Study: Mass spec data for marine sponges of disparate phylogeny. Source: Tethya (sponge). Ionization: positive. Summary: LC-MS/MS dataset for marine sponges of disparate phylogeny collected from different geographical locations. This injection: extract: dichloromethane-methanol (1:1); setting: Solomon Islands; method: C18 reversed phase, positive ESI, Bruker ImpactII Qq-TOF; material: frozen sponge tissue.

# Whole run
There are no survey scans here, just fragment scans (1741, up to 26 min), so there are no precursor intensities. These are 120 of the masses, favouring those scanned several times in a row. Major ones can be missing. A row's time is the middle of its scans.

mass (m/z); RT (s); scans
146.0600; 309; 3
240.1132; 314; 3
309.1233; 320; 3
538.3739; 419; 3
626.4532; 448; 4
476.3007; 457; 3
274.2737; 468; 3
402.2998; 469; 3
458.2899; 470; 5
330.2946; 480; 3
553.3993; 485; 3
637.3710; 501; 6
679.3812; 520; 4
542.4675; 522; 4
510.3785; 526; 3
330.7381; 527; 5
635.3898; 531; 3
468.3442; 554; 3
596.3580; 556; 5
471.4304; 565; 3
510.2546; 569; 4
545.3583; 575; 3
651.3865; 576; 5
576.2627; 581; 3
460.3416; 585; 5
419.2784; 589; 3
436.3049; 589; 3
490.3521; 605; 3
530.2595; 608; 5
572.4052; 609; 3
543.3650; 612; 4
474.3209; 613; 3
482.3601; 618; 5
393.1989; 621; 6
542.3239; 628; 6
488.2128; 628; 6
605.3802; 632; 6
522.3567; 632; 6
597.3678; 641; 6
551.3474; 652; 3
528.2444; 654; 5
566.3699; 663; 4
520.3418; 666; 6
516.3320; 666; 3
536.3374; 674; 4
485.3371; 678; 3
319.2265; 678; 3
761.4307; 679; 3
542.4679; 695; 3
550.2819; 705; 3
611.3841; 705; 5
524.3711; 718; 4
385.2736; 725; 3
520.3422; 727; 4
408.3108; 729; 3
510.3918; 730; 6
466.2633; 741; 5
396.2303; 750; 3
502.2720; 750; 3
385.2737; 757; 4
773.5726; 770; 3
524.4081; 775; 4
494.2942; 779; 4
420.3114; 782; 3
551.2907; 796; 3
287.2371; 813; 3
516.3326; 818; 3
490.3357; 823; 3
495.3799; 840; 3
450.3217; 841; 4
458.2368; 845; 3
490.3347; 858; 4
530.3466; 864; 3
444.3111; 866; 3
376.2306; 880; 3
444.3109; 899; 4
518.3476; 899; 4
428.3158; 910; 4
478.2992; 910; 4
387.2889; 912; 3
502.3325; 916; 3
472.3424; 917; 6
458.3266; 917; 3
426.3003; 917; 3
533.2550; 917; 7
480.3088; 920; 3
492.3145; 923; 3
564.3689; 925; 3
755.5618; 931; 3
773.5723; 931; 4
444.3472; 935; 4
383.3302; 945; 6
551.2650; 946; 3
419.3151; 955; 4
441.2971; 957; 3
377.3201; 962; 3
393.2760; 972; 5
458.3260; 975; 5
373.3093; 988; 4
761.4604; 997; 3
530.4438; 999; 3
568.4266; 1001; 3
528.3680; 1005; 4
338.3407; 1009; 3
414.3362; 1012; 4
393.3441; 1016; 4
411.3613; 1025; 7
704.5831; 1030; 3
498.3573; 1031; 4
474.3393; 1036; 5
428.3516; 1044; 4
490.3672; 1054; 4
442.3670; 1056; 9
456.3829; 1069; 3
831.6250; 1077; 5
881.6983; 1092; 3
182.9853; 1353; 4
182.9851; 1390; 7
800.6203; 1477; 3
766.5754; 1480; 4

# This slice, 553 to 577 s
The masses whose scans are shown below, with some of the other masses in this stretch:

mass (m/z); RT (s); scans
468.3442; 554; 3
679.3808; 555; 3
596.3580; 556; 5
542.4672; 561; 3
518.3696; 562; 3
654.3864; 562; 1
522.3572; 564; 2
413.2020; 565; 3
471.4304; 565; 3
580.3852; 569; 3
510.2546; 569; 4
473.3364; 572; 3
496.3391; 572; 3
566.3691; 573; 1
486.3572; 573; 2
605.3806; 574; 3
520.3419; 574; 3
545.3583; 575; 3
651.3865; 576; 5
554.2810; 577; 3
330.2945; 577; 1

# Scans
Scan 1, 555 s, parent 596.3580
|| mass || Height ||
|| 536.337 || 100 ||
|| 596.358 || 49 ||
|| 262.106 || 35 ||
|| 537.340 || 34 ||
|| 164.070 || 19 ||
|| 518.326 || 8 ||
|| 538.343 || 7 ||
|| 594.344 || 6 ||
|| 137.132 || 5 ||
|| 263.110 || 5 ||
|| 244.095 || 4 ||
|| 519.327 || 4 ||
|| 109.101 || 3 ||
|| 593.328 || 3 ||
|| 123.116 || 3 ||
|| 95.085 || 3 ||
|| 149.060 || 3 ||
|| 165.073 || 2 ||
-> Losses from the precursor: C2H4O2 to 536.337.

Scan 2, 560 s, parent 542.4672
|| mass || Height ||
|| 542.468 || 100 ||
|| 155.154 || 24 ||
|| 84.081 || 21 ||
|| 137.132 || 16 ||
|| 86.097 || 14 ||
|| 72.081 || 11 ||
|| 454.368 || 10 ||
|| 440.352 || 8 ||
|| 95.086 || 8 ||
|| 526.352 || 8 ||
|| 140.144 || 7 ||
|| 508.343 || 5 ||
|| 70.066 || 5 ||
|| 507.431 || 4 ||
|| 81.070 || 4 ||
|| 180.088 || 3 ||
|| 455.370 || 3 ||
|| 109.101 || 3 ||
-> Tentative composition C34H60N3O2+.
Peak assignments:
- 70.066 = C4H8N+
- 72.081 = C4H10N+
- 81.070 = C6H9+
- 84.081 = C5H10N+
- 86.097 = C5H12N+
- 95.086 = C7H11+
- 109.101 = C8H13+
- 140.144 = C9H18N+
- 155.154 = C9H19N2+
- 440.352 = C29H46NO2+
- 454.368 = C30H48NO2+
- 507.431 = C34H55N2O+
- 542.468 = C34H60N3O2+ (precursor)

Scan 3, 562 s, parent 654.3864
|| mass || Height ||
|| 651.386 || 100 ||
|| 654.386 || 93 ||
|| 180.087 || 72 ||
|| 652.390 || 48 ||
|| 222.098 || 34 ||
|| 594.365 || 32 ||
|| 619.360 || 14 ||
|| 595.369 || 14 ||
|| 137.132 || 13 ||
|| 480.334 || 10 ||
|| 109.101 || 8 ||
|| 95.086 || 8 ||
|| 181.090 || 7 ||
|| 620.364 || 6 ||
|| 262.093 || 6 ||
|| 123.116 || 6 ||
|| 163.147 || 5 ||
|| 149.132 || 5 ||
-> Losses from the precursor: C2H4O2 to 594.365. By mass alone: 149.132 C11H17+, 109.101 C8H13+, 95.086 C7H11+.

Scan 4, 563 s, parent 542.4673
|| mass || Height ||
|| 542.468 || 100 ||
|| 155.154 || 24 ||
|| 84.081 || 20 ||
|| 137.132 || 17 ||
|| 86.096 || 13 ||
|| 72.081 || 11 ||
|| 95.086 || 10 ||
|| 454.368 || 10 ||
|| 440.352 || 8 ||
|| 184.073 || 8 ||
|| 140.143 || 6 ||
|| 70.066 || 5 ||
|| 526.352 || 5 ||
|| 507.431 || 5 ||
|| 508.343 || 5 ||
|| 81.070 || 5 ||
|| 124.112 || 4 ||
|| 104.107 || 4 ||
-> Ion C34H60N3O2+; neutral C34H59N3O2, RDBE 7; structure open.
Peak assignments:
- 70.066 = C4H8N+
- 72.081 = C4H10N+
- 81.070 = C6H9+
- 84.081 = C5H10N+
- 86.096 = C5H12N+
- 95.086 = C7H11+
- 104.107 = C5H14NO+
- 124.112 = C8H14N+
- 140.143 = C9H18N+
- 155.154 = C9H19N2+
- 440.352 = C29H46NO2+
- 454.368 = C30H48NO2+
- 507.431 = C34H55N2O+
- 542.468 = C34H60N3O2+ (precursor)

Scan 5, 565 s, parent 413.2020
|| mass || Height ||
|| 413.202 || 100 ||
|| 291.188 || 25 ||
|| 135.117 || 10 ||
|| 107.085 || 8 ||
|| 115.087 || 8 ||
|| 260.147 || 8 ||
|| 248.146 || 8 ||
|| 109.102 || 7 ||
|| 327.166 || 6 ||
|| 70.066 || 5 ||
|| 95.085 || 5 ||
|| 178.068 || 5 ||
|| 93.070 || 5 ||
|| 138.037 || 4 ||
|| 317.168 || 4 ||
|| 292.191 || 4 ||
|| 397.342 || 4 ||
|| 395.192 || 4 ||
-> Losses from the precursor: H2O to 395.192. By mass alone: 115.087 C5H11N2O+, 109.102 C8H13+, 107.085 C8H11+, 95.085 C7H11+, 93.070 C7H9+, 70.066 C4H8N+. Often a marker: 70.066 (proline immonium); isomers are possible. Candidate ion formulas, none certain: C24H27F2N2O2+, score 0.12.

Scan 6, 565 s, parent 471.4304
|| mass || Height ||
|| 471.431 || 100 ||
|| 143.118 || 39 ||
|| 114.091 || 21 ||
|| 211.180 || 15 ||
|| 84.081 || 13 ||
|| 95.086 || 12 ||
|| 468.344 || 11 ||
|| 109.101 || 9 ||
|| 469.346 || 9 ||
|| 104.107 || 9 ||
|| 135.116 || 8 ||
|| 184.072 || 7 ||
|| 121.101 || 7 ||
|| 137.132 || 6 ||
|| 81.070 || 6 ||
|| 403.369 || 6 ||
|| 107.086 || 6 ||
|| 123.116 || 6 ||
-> C31H55N2O+; most likely C31H54N2O as [M+H]+. No structure assigned. Class: Prenol lipids.
Peak assignments:
- 81.070 = C6H9+
- 84.081 = C5H10N+
- 95.086 = C7H11+
- 104.107 = C5H14NO+
- 107.086 = C8H11+
- 109.101 = C8H13+
- 114.091 = C6H12NO+
- 143.118 = C7H15N2O+
- 211.180 = C12H23N2O+
- 403.369 = C26H47N2O+
- 471.431 = C31H55N2O+ (precursor)

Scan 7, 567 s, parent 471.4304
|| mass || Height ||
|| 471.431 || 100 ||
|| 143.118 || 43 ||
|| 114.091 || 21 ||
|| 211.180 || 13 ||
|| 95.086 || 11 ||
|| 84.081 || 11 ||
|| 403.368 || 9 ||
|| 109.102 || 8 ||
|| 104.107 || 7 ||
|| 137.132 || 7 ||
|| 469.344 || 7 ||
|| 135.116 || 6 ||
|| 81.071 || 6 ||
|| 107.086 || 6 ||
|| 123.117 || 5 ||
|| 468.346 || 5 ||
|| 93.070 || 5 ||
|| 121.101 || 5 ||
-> C31H55N2O+; most likely C31H54N2O as [M+H]+. No structure assigned. Class: Prenol lipids.
Peak assignments:
- 81.071 = C6H9+
- 84.081 = C5H10N+
- 93.070 = C7H9+
- 95.086 = C7H11+
- 104.107 = C5H14NO+
- 107.086 = C8H11+
- 109.102 = C8H13+
- 114.091 = C6H12NO+
- 143.118 = C7H15N2O+
- 211.180 = C12H23N2O+
- 403.368 = C26H47N2O+
- 471.431 = C31H55N2O+ (precursor)

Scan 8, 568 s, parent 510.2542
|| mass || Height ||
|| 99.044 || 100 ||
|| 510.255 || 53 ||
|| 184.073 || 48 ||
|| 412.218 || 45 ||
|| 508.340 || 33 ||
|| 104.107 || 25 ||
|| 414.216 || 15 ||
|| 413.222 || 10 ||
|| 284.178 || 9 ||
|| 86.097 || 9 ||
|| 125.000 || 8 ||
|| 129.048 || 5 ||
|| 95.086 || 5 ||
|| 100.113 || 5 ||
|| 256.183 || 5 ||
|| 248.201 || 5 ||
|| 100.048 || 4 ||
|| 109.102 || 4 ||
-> By mass alone: 104.107 C5H14NO+, 95.086 C7H11+, 86.097 C5H12N+. Often a marker: 104.107 (choline); isomers are possible.

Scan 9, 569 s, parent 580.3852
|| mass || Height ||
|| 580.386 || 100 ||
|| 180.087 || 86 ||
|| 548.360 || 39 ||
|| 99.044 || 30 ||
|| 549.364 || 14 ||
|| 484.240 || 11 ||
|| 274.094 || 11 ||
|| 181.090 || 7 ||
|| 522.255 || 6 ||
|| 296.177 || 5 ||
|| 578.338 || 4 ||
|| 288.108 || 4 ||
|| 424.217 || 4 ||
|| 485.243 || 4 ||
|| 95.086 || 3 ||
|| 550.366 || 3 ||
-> Losses from the precursor: CH4O to 548.360. Candidate ion formulas, none certain: C32H54NO8+, score 0.31.

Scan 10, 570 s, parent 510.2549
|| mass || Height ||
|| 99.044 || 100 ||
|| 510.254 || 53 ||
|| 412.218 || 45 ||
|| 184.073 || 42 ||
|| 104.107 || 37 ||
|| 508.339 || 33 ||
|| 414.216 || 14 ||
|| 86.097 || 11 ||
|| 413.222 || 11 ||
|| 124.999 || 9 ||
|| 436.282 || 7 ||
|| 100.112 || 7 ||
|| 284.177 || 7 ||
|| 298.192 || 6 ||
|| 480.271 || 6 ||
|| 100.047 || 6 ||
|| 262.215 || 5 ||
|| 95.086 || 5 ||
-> By mass alone: 104.107 C5H14NO+, 100.112 C6H14N+, 95.086 C7H11+, 86.097 C5H12N+. Often a marker: 104.107 (choline); isomers are possible.

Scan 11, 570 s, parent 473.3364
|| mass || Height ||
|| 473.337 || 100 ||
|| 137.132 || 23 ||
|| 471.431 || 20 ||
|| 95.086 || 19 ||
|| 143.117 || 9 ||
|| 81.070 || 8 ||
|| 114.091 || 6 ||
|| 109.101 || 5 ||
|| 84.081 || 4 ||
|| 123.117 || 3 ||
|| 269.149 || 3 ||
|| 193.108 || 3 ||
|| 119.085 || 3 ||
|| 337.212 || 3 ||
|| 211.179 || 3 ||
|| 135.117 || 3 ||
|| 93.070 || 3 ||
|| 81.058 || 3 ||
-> C28H45N2O4+; most likely C28H44N2O4 as [M+H]+. No structure assigned.
Peak assignments:
- 81.070 = C6H9+
- 84.081 = C5H10N+
- 93.070 = C7H9+
- 95.086 = C7H11+
- 109.101 = C8H13+
- 114.091 = C6H12NO+
- 119.085 = C9H11+
- 143.117 = C7H15N2O+
- 211.179 = C12H23N2O+
- 269.149 = C13H21N2O4+
- 337.212 = C18H29N2O4+
- 473.337 = C28H45N2O4+ (precursor)

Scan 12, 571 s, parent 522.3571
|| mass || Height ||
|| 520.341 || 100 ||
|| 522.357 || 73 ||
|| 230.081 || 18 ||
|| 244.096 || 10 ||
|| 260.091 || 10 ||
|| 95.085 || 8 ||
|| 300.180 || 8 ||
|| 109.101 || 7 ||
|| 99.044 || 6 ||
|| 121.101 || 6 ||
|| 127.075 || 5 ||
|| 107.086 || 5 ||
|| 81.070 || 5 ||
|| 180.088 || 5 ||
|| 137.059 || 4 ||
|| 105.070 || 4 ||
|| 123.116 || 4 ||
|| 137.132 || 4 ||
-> By mass alone: 109.101 C8H13+, 95.085 C7H11+. Candidate ion formulas, none certain: C33H48NO4+, score 0.45; C26H53NO7P+, score 0.16.

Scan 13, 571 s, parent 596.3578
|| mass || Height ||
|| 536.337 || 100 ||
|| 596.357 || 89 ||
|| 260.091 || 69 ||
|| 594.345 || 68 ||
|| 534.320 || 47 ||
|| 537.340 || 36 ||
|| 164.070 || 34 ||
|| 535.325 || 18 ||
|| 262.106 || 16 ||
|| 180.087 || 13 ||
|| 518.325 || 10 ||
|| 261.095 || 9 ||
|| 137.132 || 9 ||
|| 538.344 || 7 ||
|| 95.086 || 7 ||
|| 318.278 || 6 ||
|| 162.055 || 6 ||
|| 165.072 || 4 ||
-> Losses from the precursor: C2H4O2 to 536.337. By mass alone: 95.086 C7H11+. Candidate ion formulas, none certain: C35H50NO7+, score 0.34.

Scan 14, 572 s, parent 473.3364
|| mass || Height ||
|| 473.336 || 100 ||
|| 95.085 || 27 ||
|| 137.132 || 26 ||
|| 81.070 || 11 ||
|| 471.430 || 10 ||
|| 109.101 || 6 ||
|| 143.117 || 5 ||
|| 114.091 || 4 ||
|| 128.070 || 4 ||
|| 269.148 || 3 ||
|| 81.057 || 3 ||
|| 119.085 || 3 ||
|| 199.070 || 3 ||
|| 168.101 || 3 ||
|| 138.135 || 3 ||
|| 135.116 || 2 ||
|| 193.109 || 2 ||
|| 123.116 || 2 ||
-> C28H45N2O4+; most likely C28H44N2O4 as [M+H]+. No structure assigned.
Peak assignments:
- 81.070 = C6H9+
- 95.085 = C7H11+
- 109.101 = C8H13+
- 114.091 = C6H12NO+
- 119.085 = C9H11+
- 128.070 = C6H10NO2+
- 143.117 = C7H15N2O+
- 168.101 = C9H14NO2+
- 199.070 = C8H11N2O4+
- 269.148 = C13H21N2O4+
- 473.336 = C28H45N2O4+ (precursor)

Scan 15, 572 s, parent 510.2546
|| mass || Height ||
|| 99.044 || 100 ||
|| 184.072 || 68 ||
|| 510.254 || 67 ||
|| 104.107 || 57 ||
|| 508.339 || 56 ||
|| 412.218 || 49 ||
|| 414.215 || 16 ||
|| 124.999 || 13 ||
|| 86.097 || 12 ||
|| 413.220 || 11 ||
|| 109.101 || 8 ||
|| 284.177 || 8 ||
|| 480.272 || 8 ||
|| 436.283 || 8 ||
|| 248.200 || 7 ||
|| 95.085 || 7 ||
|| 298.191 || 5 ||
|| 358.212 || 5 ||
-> By mass alone: 109.101 C8H13+, 104.107 C5H14NO+, 86.097 C5H12N+. Often a marker: 104.107 (choline); isomers are possible.

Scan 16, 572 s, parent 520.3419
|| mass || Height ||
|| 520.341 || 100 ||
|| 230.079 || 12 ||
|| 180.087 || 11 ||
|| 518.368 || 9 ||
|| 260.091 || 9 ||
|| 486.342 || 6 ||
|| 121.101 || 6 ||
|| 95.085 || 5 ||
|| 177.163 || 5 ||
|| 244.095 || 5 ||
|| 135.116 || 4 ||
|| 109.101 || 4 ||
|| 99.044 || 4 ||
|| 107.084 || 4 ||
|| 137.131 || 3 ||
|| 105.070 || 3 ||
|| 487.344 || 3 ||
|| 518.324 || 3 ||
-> C26H51NO7P+; most likely C26H50NO7P as [M+H]+. No structure assigned. This scan alone may not settle the call.
Peak assignments:
- 95.085 = C7H11+
- 99.044 = C5H7O2+
- 105.070 = C8H9+
- 107.084 = C8H11+
- 109.101 = C8H13+
- 177.163 = C13H21+
- 520.341 = C26H51NO7P+ (precursor)

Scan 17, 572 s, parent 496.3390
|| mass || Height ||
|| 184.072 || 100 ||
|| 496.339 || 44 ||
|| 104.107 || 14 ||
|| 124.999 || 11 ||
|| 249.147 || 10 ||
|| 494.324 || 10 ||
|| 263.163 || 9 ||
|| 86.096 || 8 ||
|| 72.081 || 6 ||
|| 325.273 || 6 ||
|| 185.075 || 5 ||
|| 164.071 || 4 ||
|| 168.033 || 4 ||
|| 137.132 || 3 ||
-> lysophosphatidylcholine; LPC 16:0; C24H50NO7P; [M+H]+.
Peak assignments:
- 72.081 = C4H10N+
- 86.096 = C5H12N+
- 104.107 = C5H14NO+
- 124.999 = C2H6O4P+
- 164.071 = C9H10NO2+
- 184.072 = C5H15NO4P+
- 249.147 = C15H21O3+
- 263.163 = C16H23O3+
- 325.273 = C20H37O3+
- 496.339 = C24H51NO7P+ (precursor)

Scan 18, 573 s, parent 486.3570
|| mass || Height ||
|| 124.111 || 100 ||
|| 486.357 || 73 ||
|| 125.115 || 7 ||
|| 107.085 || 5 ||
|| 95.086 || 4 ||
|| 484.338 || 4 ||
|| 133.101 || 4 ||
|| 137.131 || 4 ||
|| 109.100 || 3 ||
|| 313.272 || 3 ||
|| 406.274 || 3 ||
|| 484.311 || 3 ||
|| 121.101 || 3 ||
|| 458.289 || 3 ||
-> Candidate ion formulas, none certain: C30H48NO4+, score 0.65. Assuming C30H48NO4+: fragment formulas: 124.111 C8H14N+, 107.085 C8H11+.

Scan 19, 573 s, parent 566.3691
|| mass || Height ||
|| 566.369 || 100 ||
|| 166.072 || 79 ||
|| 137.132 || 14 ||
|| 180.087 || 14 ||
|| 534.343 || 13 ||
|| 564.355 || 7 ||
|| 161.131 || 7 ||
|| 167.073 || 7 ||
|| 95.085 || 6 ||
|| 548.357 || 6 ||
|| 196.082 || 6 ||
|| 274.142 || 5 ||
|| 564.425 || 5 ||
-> Losses from the precursor: CH4O to 534.343. Candidate ion formulas, none certain: C31H52NO8+, score 0.84. Top candidate: [M+H]+ of C31H51NO8. Assuming C31H52NO8+: fragment formulas: 548.357 C31H50NO7+, 534.343 C30H48NO7+, 274.142 C16H20NO3+, 196.082 C6H14NO6+, 180.087 C6H14NO5+, 166.072 C5H12NO5+, 161.131 C12H17+, 95.085 C7H11+.

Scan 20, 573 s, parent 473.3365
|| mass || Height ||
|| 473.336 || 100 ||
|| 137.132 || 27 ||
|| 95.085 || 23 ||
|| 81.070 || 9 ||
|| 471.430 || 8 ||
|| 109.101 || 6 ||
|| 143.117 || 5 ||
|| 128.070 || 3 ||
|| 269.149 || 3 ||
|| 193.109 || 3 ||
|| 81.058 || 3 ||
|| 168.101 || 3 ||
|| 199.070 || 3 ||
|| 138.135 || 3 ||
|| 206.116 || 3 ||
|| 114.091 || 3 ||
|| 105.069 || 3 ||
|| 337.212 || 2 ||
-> C28H45N2O4+; most likely C28H44N2O4 as [M+H]+. No structure assigned.
Peak assignments:
- 81.070 = C6H9+
- 95.085 = C7H11+
- 105.069 = C8H9+
- 109.101 = C8H13+
- 114.091 = C6H12NO+
- 128.070 = C6H10NO2+
- 143.117 = C7H15N2O+
- 168.101 = C9H14NO2+
- 199.070 = C8H11N2O4+
- 206.116 = C12H16NO2+
- 269.149 = C13H21N2O4+
- 337.212 = C18H29N2O4+
- 473.336 = C28H45N2O4+ (precursor)

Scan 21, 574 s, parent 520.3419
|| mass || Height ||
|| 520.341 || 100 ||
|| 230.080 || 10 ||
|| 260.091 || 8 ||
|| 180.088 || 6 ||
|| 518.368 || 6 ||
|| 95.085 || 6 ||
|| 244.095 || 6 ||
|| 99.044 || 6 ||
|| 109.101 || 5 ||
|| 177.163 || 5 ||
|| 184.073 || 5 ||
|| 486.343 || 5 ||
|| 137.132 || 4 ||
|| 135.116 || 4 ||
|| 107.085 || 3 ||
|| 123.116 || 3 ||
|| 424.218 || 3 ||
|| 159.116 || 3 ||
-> Tentative composition C26H51NO7P+. This scan alone may not settle the call.
Peak assignments:
- 95.085 = C7H11+
- 99.044 = C5H7O2+
- 107.085 = C8H11+
- 109.101 = C8H13+
- 159.116 = C12H15+
- 177.163 = C13H21+
- 184.073 = C5H15NO4P+
- 520.341 = C26H51NO7P+ (precursor)

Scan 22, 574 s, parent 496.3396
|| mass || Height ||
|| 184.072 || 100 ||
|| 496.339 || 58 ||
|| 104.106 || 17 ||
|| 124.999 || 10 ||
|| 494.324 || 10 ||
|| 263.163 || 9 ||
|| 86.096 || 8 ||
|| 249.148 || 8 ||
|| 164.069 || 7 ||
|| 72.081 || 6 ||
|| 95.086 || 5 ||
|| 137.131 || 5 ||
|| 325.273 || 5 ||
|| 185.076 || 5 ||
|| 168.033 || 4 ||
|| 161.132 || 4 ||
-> lysophosphatidylcholine; LPC 16:0; C24H50NO7P; [M+H]+.
Peak assignments:
- 72.081 = C4H10N+
- 86.096 = C5H12N+
- 95.086 = C7H11+
- 104.106 = C5H14NO+
- 124.999 = C2H6O4P+
- 184.072 = C5H15NO4P+
- 249.148 = C15H21O3+
- 263.163 = C16H23O3+
- 325.273 = C20H37O3+
- 496.339 = C24H51NO7P+ (precursor)

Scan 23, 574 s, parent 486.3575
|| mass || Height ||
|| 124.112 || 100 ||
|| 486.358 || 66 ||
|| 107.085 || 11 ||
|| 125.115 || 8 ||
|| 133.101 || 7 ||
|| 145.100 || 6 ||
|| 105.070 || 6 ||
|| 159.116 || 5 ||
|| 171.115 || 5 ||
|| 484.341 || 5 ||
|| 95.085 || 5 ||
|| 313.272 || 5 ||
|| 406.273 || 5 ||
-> Candidate ion formulas, none certain: C30H48NO4+, score 0.70. Assuming C30H48NO4+: peaks explained: 406.273 C27H36NO2+, 313.272 C19H37O3+, 171.115 C13H15+, 159.116 C12H15+, 145.100 C11H13+, 133.101 C10H13+, 124.112 C8H14N+, 107.085 C8H11+, 105.070 C8H9+, 95.085 C7H11+.

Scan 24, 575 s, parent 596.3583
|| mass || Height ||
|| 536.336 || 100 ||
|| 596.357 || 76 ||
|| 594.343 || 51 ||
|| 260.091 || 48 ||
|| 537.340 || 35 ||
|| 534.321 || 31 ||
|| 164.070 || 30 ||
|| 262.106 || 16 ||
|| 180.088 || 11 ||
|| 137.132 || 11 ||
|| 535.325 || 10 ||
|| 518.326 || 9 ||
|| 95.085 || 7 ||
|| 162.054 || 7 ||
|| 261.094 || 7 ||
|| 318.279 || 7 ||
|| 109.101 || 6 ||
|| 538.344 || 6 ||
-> Losses from the precursor: C2H4O2 to 536.336. By mass alone: 109.101 C8H13+, 95.085 C7H11+. Candidate ion formulas, none certain: C35H50NO7+, score 0.41.

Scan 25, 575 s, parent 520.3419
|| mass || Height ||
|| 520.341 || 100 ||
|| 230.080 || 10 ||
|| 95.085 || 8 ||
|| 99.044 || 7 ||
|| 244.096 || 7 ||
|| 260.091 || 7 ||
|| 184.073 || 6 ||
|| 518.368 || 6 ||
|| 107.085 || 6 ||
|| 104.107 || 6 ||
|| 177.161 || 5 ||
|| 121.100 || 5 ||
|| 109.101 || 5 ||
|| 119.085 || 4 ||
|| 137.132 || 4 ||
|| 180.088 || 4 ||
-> Level 3: LPC 18:2 | C26H50NO7P | [M+H]+.
Peak assignments:
- 95.085 = C7H11+
- 99.044 = C5H7O2+
- 104.107 = C5H14NO+
- 107.085 = C8H11+
- 109.101 = C8H13+
- 119.085 = C9H11+
- 184.073 = C5H15NO4P+
- 520.341 = C26H51NO7P+ (precursor)

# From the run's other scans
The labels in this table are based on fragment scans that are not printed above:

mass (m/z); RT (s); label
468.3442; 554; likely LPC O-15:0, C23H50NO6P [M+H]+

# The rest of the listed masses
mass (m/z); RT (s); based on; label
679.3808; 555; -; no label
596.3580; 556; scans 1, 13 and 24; no label
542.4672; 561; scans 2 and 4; tentatively C34H60N3O2+
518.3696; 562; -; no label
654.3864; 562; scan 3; no label
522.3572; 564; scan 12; no label
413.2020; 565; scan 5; no label
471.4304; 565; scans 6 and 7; probably C31H54N2O [M+H]+
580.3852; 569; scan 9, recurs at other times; no label (perhaps background, or a peak's tail)
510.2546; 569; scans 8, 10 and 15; no label
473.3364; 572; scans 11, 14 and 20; probably C28H44N2O4 [M+H]+
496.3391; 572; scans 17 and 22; LPC 16:0, C24H50NO7P [M+H]+
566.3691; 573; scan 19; no label
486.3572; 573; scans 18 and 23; no label
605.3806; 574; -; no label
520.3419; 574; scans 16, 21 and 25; LPC 18:2, C26H50NO7P [M+H]+
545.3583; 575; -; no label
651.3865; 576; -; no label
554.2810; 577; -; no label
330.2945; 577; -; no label